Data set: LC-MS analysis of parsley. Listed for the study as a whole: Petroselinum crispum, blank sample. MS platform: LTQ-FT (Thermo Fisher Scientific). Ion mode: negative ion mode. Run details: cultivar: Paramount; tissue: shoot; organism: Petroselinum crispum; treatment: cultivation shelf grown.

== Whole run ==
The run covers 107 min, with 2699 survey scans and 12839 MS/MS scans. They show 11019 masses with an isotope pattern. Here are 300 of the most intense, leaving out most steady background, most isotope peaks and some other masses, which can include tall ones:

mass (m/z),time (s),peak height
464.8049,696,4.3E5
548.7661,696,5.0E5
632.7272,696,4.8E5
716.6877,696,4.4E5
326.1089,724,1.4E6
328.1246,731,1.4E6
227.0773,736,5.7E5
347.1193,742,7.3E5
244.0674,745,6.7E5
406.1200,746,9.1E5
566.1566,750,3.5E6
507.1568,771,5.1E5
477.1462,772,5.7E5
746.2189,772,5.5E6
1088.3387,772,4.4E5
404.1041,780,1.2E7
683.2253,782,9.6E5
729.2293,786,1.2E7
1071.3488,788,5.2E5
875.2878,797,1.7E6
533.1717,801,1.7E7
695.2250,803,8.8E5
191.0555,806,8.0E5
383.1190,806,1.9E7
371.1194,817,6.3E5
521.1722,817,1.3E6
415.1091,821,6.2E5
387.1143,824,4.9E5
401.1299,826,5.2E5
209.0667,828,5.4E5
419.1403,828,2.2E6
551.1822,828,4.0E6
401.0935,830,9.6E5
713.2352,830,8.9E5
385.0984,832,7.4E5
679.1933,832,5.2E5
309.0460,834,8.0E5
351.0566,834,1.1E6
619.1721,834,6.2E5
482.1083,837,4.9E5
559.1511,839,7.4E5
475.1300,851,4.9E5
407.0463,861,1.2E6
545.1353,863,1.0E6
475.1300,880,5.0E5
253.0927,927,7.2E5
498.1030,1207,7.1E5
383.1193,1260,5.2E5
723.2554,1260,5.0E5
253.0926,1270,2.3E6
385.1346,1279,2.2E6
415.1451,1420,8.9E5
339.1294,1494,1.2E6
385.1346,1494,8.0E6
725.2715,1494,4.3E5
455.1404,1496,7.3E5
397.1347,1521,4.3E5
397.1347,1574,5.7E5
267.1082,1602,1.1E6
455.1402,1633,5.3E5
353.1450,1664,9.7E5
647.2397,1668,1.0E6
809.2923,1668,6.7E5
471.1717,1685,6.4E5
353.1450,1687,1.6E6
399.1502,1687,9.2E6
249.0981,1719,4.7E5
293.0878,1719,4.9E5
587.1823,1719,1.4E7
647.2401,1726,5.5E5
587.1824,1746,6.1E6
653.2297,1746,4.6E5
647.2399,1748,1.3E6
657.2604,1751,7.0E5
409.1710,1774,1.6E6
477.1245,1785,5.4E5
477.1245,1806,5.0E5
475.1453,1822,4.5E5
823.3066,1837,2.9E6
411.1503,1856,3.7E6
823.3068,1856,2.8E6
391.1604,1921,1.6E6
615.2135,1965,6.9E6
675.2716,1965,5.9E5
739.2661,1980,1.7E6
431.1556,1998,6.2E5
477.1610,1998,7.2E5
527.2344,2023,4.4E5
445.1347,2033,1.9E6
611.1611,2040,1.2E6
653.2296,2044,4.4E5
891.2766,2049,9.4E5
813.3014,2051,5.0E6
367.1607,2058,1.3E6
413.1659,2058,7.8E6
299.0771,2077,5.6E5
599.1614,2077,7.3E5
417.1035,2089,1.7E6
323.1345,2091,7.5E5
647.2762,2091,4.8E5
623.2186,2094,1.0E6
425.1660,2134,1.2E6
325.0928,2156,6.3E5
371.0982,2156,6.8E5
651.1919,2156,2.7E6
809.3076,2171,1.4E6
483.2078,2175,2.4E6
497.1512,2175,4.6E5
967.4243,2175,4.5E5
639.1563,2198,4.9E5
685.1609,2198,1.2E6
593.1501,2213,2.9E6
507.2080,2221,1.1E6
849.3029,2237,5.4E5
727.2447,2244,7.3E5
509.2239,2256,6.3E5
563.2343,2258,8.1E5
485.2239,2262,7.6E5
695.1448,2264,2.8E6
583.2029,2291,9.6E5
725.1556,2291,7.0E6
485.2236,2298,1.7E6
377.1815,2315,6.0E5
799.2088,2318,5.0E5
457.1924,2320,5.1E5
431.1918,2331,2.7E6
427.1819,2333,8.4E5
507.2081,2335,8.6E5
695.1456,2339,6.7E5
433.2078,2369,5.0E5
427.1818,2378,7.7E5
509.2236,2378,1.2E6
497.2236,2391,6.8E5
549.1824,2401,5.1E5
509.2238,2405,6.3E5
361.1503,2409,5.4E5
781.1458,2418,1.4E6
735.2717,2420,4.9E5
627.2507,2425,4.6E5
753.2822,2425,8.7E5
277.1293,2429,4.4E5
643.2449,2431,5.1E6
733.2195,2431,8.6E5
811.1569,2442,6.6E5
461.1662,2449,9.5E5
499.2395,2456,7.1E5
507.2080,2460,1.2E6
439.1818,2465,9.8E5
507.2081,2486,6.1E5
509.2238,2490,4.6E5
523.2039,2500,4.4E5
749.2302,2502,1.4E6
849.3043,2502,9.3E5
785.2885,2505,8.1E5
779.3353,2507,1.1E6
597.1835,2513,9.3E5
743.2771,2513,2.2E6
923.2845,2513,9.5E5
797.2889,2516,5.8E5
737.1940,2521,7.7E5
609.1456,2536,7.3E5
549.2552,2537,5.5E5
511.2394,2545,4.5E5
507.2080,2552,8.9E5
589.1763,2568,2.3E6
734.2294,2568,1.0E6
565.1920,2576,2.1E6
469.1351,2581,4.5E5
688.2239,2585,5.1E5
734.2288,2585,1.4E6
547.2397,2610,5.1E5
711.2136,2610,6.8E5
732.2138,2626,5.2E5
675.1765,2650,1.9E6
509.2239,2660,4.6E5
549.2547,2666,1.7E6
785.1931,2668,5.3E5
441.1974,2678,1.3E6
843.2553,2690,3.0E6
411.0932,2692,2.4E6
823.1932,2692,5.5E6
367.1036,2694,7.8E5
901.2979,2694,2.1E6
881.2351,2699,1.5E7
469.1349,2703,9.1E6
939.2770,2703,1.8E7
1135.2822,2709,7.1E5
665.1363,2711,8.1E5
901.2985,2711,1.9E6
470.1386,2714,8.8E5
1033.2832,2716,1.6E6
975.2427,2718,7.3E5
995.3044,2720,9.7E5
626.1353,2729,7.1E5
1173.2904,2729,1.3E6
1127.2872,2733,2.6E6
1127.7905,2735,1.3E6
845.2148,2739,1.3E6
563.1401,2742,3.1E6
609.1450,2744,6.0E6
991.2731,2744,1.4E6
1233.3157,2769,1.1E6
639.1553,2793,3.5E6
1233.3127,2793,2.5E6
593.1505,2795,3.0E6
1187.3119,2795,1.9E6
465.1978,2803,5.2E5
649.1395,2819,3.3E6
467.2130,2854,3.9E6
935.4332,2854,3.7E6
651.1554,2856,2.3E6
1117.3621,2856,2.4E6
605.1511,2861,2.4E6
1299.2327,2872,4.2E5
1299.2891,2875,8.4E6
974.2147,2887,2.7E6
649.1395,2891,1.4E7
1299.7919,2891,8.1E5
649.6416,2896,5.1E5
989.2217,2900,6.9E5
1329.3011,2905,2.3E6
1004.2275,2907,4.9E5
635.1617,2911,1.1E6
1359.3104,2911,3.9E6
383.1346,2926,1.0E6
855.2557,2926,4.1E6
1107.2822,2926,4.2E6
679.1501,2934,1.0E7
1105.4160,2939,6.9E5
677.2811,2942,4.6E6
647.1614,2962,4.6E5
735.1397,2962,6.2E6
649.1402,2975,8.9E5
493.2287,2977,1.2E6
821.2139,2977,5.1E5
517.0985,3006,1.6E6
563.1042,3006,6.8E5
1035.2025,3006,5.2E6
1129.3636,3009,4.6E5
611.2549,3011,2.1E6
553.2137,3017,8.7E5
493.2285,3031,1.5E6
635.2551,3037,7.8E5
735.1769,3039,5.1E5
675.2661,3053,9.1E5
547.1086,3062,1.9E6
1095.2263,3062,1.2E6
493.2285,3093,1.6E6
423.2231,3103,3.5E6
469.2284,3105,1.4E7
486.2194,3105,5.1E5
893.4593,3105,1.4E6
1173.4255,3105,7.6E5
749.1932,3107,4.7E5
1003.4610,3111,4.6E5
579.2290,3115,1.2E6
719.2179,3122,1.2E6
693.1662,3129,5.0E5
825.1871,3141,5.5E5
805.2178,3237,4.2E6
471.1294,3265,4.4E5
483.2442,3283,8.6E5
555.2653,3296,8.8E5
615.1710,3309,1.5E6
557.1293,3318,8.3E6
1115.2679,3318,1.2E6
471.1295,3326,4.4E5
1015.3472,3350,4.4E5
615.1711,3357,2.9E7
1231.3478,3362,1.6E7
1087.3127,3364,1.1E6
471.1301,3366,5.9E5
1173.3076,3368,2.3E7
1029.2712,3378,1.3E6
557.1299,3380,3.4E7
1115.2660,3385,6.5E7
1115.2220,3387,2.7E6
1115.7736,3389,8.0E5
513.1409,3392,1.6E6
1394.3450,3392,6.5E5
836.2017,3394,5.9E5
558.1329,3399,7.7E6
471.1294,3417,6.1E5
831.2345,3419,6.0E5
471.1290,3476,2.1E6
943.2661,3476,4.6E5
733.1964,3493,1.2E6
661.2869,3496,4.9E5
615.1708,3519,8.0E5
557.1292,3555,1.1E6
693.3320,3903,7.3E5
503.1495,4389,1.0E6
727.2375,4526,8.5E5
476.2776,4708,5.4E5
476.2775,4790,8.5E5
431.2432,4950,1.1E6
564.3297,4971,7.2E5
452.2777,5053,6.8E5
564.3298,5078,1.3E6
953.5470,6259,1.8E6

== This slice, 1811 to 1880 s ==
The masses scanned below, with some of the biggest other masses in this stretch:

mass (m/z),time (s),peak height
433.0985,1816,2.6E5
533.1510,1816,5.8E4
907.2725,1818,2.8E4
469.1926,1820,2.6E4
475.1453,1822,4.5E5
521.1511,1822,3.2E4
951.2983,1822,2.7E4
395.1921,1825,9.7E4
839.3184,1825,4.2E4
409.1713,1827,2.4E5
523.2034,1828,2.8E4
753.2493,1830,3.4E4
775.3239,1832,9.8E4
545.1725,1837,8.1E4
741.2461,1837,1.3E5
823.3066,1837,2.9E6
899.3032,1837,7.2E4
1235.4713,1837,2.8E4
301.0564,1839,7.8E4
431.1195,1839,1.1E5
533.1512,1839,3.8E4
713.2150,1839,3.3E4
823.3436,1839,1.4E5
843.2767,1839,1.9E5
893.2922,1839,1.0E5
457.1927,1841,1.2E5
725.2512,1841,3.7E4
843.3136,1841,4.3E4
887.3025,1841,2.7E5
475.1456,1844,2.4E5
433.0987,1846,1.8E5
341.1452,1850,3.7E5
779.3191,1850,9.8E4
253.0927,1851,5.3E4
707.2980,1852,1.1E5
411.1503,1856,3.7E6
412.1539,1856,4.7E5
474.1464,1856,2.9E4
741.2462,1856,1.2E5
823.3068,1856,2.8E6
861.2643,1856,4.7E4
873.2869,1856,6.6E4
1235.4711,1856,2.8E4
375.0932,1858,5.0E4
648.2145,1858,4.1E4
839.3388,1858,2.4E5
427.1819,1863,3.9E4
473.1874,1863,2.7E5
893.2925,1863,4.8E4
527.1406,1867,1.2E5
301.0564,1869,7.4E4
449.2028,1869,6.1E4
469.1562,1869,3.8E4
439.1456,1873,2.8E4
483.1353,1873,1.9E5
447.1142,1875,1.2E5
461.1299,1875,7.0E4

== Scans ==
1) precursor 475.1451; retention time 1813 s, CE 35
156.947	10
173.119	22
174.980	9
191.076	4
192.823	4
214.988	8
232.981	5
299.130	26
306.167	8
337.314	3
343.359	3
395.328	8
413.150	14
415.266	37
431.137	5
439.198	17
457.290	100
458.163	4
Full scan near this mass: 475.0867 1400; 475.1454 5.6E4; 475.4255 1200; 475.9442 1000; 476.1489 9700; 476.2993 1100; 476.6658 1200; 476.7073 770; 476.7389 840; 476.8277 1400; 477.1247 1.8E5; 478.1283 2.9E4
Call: The ion is C20H27O13-. A better scan would help confirm this. Much of the strong signal is not assigned to this ion.

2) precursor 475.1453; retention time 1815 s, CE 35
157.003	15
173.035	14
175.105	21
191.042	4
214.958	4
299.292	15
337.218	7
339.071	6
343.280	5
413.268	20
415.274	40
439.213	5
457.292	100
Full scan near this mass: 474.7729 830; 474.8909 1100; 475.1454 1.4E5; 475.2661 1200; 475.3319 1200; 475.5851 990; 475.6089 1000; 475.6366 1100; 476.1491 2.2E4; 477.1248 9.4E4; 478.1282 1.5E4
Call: The ion is C20H27O13-. A better scan would help confirm this. Much of the strong signal is not assigned to this ion.

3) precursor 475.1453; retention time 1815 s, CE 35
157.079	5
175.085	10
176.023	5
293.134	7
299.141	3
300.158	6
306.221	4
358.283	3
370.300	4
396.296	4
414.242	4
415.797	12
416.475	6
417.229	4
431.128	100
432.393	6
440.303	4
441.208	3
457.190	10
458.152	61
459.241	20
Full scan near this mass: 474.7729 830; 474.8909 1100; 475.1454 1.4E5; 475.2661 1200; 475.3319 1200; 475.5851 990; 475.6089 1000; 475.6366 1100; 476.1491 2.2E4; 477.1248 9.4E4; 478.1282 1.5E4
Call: The ion is C20H27O13-. A better scan would help confirm this. Much of the strong signal is not assigned to this ion.

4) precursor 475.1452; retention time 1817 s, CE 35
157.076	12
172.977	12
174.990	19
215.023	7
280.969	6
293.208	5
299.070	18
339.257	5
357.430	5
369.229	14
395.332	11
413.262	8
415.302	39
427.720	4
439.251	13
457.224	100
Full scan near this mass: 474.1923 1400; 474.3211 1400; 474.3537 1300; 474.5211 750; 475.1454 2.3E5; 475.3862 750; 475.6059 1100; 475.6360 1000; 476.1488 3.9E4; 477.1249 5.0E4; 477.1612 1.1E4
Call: The ion is C20H27O13-. A better scan would help confirm this. Much of the strong signal is not assigned to this ion.

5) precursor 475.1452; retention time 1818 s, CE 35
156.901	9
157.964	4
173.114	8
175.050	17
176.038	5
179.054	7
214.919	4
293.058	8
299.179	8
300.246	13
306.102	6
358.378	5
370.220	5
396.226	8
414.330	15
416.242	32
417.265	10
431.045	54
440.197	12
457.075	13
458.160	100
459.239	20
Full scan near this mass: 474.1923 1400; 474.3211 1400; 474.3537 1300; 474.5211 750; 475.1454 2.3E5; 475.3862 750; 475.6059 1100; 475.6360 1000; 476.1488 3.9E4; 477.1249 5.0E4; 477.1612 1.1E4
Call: The ion is C20H27O13-. A better scan would help confirm this. Much of the strong signal is not assigned to this ion.

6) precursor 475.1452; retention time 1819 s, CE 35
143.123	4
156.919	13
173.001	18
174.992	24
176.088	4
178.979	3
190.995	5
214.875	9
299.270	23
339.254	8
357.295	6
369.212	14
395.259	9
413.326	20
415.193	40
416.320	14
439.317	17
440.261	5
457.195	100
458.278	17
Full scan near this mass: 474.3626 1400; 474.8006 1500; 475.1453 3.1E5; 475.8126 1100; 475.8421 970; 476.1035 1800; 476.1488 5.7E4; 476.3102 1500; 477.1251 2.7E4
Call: The ion is C20H27O13-. A better scan would help confirm this. Much of the strong signal is not assigned to this ion.

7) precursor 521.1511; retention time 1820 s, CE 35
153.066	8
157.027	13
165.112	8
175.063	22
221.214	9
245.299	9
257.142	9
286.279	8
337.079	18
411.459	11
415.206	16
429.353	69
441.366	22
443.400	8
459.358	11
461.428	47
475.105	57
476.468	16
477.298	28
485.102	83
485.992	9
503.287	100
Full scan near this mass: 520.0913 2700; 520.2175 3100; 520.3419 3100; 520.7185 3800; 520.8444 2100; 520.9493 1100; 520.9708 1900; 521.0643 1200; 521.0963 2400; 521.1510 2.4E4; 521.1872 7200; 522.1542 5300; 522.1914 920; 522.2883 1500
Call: Appears at about the same time as scan 1, and together they fit one molecule, C20H28O13, as [M-H]- there and [M+HCOO]- here. The ion is then C21H29O15-.

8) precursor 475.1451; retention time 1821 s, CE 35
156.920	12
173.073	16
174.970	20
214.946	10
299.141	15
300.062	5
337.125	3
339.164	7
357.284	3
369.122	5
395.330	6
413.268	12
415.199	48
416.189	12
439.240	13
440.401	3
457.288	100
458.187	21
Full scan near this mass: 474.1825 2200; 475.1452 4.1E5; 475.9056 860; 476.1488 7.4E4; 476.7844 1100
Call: The ion is C20H27O13-. A better scan would help confirm this. Much of the strong signal is not assigned to this ion.

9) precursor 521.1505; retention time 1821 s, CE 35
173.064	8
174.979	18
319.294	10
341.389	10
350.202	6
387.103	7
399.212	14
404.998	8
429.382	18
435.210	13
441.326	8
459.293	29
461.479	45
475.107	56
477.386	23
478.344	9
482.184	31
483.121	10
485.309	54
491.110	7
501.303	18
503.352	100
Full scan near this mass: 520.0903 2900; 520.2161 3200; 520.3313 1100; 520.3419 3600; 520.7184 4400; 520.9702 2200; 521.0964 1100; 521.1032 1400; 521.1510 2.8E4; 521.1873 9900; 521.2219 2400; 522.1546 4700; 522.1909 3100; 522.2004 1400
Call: Comes out with scan 1, and together they fit one molecule, C20H28O13, as [M-H]- there and [M+HCOO]- here. So this ion is probably C21H29O15-.

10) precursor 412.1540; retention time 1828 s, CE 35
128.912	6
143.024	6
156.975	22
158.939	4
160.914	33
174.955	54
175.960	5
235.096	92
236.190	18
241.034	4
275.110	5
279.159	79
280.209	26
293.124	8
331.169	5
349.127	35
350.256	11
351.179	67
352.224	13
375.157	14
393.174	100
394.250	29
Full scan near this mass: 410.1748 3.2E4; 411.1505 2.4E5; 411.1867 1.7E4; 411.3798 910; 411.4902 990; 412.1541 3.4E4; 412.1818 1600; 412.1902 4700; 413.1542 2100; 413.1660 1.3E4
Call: Best ion formula, uncertain: C16H27O12-. The selected precursor is its M+1 isotope peak.

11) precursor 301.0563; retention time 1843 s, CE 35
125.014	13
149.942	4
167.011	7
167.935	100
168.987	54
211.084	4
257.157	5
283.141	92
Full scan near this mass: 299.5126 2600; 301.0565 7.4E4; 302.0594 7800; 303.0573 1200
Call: The ion is C12H13O9-. A better scan would help confirm this. Much of the strong signal is not assigned to this ion.

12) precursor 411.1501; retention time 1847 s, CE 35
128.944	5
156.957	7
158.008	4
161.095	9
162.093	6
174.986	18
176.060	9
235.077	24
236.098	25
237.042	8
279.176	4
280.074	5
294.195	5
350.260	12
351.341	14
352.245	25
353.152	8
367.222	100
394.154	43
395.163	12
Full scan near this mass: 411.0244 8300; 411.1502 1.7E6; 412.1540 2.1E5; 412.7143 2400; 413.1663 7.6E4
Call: The ion is C16H27O12-. A better scan would help confirm this. Much of the strong signal is not assigned to this ion.

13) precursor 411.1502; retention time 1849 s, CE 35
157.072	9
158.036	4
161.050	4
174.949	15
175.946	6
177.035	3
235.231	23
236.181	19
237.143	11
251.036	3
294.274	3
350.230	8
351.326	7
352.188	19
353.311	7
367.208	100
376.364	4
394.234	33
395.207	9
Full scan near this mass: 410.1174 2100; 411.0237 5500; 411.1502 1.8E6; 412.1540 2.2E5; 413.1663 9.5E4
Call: The ion is C16H27O12-. A better scan would help confirm this. Much of the strong signal is not assigned to this ion.

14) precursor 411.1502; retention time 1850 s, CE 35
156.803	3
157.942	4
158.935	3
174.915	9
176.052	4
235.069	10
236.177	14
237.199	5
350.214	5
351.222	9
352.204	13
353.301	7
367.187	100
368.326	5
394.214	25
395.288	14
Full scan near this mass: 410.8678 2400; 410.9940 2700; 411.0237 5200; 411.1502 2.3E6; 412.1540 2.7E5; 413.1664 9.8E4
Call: The ion is C16H27O12-. A better scan would help confirm this. Much of the strong signal is not assigned to this ion.

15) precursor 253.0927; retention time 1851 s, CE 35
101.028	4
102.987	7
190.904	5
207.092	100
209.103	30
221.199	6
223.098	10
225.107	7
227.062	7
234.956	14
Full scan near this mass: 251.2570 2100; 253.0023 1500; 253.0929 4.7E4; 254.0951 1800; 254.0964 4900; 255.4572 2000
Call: Best ion formula, uncertain: C9H17O8-. Much of the strong signal is not assigned to this ion.

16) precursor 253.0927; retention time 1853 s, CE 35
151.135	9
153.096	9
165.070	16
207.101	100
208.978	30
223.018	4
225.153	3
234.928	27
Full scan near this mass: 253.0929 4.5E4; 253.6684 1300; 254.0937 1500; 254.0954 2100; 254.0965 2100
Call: Best ion formula, uncertain: C9H17O8-. Much of the strong signal is not assigned to this ion.

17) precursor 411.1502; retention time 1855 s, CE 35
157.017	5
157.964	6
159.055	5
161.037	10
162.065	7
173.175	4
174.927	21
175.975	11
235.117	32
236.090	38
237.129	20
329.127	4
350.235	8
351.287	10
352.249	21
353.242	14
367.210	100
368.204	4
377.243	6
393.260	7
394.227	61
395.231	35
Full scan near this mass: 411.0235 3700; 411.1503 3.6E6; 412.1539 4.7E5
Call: The ion is C16H27O12-. A better scan would help confirm this. Much of the strong signal is not assigned to this ion.

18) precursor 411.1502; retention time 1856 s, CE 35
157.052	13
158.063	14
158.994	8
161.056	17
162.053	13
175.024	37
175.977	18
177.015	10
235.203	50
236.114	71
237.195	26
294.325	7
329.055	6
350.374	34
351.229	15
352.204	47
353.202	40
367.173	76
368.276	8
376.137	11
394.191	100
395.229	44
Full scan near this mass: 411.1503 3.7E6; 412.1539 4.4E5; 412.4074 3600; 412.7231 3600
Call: Best ion formula, uncertain: C16H27O12-. Much of the strong signal is not assigned to this ion.

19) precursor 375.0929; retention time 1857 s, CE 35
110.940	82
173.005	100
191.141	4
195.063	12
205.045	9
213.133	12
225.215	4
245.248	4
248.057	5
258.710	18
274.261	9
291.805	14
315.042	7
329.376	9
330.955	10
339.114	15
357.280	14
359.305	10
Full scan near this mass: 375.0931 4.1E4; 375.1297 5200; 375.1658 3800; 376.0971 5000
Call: Best ion formula, uncertain: C15H19O11-. Another ion of the same compound would help confirm this. Much of the strong signal is not assigned to this ion.

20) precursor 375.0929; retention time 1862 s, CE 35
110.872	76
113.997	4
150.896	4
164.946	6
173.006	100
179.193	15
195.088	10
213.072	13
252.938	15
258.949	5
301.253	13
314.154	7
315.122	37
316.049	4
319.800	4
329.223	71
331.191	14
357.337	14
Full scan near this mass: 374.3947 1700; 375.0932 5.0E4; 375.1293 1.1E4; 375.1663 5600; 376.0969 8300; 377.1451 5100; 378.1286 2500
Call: Best ion formula, uncertain: C15H19O11-. Another ion of the same compound would help confirm this. Much of the strong signal is not assigned to this ion.

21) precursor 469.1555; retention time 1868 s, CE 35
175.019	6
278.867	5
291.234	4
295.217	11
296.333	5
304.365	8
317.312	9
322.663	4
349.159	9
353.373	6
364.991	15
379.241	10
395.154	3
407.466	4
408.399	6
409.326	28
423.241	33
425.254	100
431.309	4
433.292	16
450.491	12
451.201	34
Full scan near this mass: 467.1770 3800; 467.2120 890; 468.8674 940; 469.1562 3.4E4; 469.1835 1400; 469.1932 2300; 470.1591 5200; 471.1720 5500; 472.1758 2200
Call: Best ion formula, uncertain: C18H29O14-. A better scan would help confirm this. Much of the strong signal is not assigned to this ion.

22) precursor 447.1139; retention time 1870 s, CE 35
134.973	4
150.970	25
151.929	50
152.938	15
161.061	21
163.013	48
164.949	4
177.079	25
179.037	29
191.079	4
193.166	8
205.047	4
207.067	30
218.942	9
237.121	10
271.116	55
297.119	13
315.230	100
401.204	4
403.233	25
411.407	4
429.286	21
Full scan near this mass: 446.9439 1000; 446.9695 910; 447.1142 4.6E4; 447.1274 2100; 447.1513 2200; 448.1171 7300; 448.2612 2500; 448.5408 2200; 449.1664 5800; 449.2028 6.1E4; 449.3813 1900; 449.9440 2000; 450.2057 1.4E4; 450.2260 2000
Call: The ion is C18H23O13-. A better scan would help confirm this. Much of the strong signal is not assigned to this ion.

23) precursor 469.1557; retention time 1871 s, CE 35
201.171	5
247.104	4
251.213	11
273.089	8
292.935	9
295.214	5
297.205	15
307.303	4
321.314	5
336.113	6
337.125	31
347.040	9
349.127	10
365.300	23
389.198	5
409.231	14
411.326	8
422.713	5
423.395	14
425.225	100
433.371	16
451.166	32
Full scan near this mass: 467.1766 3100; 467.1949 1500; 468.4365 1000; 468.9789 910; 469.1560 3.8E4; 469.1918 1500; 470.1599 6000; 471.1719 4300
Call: Best ion formula, uncertain: C18H29O14-. A better scan would help confirm this. Much of the strong signal is not assigned to this ion.

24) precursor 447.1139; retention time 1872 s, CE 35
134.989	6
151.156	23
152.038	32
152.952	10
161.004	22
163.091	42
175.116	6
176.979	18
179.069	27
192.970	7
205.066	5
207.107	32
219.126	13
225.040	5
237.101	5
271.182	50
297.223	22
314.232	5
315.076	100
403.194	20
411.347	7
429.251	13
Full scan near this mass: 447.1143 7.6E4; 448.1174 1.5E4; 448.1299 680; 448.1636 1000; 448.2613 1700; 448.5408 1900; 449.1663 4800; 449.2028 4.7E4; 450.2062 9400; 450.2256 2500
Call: The ion is C18H23O13-. A better scan would help confirm this. Much of the strong signal is not assigned to this ion.

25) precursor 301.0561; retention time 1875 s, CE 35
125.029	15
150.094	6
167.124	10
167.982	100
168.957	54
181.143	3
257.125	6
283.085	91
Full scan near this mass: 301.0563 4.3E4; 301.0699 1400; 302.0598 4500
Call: Likely inorganic or metal-containing ion. Estimated probability 0.80.

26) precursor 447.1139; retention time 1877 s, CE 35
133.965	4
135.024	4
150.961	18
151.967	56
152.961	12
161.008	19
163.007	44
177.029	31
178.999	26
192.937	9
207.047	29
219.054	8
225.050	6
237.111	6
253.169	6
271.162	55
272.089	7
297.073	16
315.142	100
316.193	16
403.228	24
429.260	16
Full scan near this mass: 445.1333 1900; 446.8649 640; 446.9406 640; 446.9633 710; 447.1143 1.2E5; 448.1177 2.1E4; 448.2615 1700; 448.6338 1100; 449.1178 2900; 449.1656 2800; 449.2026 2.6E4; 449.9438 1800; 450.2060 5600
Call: The ion is C18H23O13-. A better scan would help confirm this. Much of the strong signal is not assigned to this ion.

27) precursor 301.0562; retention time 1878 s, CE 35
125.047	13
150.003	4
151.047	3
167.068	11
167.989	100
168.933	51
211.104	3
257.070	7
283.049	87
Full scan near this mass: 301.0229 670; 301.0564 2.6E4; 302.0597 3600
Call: Likely inorganic or metal-containing ion. A better scan would help confirm this. Estimated probability 0.78.

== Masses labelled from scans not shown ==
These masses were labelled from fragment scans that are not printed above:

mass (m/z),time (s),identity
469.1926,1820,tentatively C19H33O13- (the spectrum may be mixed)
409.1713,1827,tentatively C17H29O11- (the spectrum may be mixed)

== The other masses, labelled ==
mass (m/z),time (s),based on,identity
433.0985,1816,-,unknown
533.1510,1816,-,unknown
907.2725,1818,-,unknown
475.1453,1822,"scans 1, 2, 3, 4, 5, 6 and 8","probably C20H27O13- (the spectrum may be mixed), which with 521.1511 and 951.2983 fits [M-H]- of C20H28O13"
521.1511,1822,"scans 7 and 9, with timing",probably [M+HCOO]- of the molecule that gives 475.1453 (C20H28O13)
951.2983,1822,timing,probably [2M-H]- of the molecule that gives 475.1453 (C20H28O13)
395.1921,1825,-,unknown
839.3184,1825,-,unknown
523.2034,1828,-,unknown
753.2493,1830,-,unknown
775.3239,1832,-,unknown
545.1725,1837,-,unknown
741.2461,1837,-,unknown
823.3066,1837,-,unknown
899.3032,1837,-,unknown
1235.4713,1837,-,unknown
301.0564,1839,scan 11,probably C12H13O9- (the spectrum may be mixed)
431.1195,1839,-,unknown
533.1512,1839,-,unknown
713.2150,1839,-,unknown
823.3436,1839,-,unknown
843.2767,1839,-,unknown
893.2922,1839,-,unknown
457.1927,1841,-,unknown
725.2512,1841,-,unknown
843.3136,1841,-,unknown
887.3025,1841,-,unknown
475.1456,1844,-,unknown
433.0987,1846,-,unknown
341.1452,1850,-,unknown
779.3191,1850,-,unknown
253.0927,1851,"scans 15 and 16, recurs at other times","tentatively C9H17O8- (the spectrum may be mixed) (perhaps background, or a peak's tail)"
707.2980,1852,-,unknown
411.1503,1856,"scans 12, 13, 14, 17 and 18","probably C16H27O12- (the spectrum may be mixed), which with 474.1464 and 823.3068 fits [M-H]- of C16H28O12"
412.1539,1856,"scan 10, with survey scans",probably an isotope peak of 411.1503
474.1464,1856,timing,probably [M+NO3]- of the molecule that gives 411.1503 (C16H28O12)
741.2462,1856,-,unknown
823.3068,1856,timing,probably [2M-H]- of the molecule that gives 411.1503 (C16H28O12)
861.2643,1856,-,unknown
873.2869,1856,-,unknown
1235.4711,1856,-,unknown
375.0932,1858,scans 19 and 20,tentatively C15H19O11- (the spectrum may be mixed)
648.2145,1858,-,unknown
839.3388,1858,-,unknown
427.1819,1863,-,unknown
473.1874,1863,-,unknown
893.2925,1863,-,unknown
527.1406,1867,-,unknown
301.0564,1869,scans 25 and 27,probably an inorganic or metal-containing ion
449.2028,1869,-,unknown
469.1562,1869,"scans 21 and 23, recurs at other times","tentatively C18H29O14- (the spectrum may be mixed) (perhaps background, or a peak's tail)"
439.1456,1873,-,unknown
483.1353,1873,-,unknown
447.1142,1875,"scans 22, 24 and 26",probably C18H23O13- (the spectrum may be mixed)
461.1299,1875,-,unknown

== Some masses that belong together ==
- At 1822 s, 3 masses probably come from one molecule, C20H28O13: 475.1453 [M-H]-, 521.1511 [M+HCOO]- and 951.2983 [2M-H]-.
- At 1856 s, 3 masses probably come from one molecule, C16H28O12: 411.1503 [M-H]-, 474.1464 [M+NO3]- and 823.3068 [2M-H]-.